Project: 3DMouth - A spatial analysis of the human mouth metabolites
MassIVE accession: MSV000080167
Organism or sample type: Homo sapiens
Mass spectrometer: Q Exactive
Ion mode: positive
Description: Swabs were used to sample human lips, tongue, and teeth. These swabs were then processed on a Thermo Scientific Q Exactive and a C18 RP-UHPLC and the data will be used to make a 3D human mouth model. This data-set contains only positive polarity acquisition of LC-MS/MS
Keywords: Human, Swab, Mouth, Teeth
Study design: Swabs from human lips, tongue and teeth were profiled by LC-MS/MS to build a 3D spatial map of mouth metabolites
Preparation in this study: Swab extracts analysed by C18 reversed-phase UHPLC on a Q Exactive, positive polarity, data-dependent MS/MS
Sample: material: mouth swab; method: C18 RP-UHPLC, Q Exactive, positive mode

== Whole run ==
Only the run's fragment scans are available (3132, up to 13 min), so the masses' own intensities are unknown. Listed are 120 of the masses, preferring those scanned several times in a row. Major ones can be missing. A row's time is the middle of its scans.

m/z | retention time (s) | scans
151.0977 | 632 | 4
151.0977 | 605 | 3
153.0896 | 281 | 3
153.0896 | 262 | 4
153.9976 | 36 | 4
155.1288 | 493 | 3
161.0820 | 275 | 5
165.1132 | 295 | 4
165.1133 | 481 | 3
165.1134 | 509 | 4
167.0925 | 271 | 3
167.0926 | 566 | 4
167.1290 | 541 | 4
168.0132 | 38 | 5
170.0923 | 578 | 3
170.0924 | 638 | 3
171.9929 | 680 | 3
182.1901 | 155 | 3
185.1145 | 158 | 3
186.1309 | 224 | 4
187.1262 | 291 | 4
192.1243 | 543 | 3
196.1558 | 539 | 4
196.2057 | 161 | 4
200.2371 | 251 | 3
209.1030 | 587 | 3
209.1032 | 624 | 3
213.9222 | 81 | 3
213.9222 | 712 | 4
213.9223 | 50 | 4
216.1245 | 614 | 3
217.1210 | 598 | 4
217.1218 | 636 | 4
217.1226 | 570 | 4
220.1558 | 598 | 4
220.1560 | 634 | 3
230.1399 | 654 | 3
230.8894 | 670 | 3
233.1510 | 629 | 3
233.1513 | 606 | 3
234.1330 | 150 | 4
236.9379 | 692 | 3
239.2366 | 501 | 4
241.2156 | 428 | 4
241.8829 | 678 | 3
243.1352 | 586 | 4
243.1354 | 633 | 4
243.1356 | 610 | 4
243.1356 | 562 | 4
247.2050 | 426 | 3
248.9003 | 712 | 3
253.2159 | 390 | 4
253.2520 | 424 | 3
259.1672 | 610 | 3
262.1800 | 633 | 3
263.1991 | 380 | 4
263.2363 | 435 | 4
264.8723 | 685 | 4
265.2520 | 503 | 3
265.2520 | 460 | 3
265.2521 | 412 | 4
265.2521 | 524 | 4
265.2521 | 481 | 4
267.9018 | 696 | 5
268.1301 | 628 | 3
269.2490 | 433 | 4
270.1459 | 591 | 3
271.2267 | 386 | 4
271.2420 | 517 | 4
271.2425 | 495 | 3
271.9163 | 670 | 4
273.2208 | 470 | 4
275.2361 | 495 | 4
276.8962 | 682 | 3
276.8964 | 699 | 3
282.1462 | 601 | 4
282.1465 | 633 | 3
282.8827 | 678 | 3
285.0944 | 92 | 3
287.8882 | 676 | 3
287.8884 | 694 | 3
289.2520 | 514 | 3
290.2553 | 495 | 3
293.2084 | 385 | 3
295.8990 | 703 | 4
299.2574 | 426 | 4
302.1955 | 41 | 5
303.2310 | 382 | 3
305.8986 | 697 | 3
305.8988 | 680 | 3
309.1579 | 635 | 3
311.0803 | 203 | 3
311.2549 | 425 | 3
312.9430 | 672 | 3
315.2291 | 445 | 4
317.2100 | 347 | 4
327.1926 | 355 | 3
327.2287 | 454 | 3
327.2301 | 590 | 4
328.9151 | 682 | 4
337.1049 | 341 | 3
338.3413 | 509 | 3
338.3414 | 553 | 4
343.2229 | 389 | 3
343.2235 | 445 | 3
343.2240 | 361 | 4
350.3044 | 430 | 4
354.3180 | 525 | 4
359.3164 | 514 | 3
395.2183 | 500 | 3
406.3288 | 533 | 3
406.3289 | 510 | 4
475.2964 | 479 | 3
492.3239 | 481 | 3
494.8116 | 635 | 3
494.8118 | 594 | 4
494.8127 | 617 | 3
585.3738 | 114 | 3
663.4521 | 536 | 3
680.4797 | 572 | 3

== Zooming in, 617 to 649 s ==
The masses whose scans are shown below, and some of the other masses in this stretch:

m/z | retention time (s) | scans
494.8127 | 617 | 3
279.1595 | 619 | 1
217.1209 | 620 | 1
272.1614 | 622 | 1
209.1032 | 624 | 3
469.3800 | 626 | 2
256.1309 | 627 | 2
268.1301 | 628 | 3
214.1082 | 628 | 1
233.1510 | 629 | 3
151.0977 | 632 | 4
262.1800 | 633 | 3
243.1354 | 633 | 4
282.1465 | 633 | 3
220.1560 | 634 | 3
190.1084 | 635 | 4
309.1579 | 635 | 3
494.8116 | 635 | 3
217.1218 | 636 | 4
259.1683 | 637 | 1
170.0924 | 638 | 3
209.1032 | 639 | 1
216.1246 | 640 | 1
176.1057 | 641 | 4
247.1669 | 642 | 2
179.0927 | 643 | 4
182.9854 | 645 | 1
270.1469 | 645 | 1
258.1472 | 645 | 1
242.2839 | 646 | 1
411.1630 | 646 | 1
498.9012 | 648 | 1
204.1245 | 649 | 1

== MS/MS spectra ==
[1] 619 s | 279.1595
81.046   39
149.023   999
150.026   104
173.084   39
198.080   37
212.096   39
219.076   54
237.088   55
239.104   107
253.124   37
Candidate ion formulas, none certain: C16H23O4+ 0.20.

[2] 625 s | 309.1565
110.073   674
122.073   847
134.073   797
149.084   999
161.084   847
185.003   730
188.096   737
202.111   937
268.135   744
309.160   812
Not annotated.

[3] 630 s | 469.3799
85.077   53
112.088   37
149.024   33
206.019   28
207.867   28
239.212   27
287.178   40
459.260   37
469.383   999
Tentative composition C26H55NaO3P+. This scan alone may not settle the call.

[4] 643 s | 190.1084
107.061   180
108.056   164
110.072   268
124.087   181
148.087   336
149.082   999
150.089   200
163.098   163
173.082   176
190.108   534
Ion formula C9H12N5+; adduct and structure open. This scan alone may not settle the call. Estimated probability 0.97.
Assigned peaks: 107.061 C6H7N2+ loss of C3H5N3; 108.056 C5H6N3+ loss of C4H6N2; 110.072 C5H8N3+ loss of C4H4N2; 124.087 C6H10N3+ loss of C3H2N2; 148.087 C8H10N3+ loss of CH2N2; 149.082 C7H9N4+ loss of C2H3N; 163.098 C8H11N4+ loss of HCN; 173.082 C9H9N4+ loss of NH3; 190.108 C9H12N5+ (precursor)

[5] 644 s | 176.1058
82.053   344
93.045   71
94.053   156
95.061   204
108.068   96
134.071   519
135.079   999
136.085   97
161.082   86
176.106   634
Small ions: 134.071 C7H8N3+.

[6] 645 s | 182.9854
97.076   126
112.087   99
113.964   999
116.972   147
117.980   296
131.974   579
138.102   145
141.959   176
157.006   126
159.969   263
Reads as inorganic or metal-containing ion. Estimated probability 0.80.

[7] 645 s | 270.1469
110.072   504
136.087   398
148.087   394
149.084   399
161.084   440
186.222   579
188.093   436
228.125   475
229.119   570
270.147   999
Small ions: 136.087 C7H10N3+, 110.072 C5H8N3+.

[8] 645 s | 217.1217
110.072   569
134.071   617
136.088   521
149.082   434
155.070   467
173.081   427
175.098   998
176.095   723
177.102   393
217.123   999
Tentative composition C14H17O2+. This spectrum alone may not be enough to confirm it. Some main peaks are unassigned, so the spectrum may be mixed.

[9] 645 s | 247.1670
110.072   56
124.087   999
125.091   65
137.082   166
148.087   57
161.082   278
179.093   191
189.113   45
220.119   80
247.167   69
Tentative composition C12H19N6+. This ion alone may not settle the call. Estimated probability 0.55.
Assigned peaks: 110.072 C5H8N3+; 124.087 C6H10N3+; 137.082 C6H9N4+; 148.087 C8H10N3+ loss of C4H9N3; 161.082 C8H9N4+ loss of C4H10N2; 247.167 C12H19N6+ (precursor)

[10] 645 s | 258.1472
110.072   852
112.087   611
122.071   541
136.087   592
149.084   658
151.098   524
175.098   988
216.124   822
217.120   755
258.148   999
Tentative composition C12H16N7+. This ion alone may not settle the call. Estimated probability 0.68.
Assigned peaks: 110.072 C5H8N3+; 112.087 C5H10N3+; 122.071 C6H8N3+; 136.087 C7H10N3+; 151.098 C7H11N4+; 175.098 C9H11N4+ loss of C3H5N3; 216.124 C11H14N5+ loss of CH2N2; 217.120 C10H13N6+ loss of C2H3N; 258.148 C12H16N7+ (precursor)

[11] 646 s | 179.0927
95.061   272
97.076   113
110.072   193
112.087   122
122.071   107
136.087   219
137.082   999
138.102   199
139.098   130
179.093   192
Likely formula C8H10N4O ([M+H]+, ion C8H11N4O+). Estimated probability 0.83.
Assigned peaks: 95.061 C5H7N2+ loss of C3H4N2O; 97.076 C5H9N2+ loss of C3H2N2O; 110.072 C5H8N3+ loss of C3H3NO; 112.087 C5H10N3+ loss of C3HNO; 122.071 C6H8N3+ loss of C2H3NO; 136.087 C7H10N3+ loss of HNCO; 137.082 C6H9N4+ loss of C2H2O; 179.093 C8H11N4O+ (precursor)

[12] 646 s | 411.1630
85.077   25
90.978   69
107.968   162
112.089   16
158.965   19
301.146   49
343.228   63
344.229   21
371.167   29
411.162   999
Tentative composition C18H28NaO9+. This ion alone may not settle the call.

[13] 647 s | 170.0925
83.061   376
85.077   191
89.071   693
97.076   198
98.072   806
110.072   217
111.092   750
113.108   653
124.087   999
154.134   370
Likely formula C7H11N3O2 ([M+H]+, ion C7H12N3O2+). Estimated probability 0.81.
Assigned peaks: 83.061 C4H7N2+ loss of C3H5NO2; 85.077 C4H9N2+ loss of C3H3NO2; 89.071 C3H9N2O+ loss of C4H3NO; 97.076 C5H9N2+ loss of C2H3NO2; 98.072 C4H8N3+ loss of C3H4O2; 110.072 C5H8N3+ loss of C2H4O2; 111.092 C6H11N2+ loss of CHNO2; 124.087 C6H10N3+ loss of CH2O2

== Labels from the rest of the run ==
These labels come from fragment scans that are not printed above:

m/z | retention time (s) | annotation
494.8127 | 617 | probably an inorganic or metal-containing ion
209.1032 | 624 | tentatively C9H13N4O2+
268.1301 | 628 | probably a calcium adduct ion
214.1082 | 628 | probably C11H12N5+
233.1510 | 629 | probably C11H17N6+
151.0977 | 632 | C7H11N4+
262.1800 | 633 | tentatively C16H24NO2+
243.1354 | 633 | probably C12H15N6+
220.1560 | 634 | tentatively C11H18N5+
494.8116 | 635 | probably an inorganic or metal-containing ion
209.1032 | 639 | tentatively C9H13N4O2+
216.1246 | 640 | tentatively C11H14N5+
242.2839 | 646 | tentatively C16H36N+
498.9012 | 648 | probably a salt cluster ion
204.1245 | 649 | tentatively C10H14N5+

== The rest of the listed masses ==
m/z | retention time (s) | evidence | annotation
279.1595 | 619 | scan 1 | unknown
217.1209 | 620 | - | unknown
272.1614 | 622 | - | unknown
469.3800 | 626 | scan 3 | tentatively C26H55NaO3P+
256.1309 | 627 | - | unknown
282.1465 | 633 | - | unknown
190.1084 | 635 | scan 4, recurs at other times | probably C9H12N5+ (perhaps background, or a peak's tail)
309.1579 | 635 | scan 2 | unknown
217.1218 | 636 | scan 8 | tentatively C14H17O2+ (the spectrum may be mixed)
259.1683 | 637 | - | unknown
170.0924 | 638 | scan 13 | probably C7H11N3O2 [M+H]+
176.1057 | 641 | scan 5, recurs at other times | unknown (perhaps background, or a peak's tail)
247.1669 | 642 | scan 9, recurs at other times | tentatively C12H19N6+ (perhaps background, or a peak's tail)
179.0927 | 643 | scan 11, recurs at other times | probably C8H10N4O [M+H]+ (perhaps background, or a peak's tail)
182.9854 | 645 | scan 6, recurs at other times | probably an inorganic or metal-containing ion (perhaps background, or a peak's tail)
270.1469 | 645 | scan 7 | unknown
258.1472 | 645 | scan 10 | tentatively C12H16N7+
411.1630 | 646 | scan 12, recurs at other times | tentatively C18H28NaO9+ (perhaps background, or a peak's tail)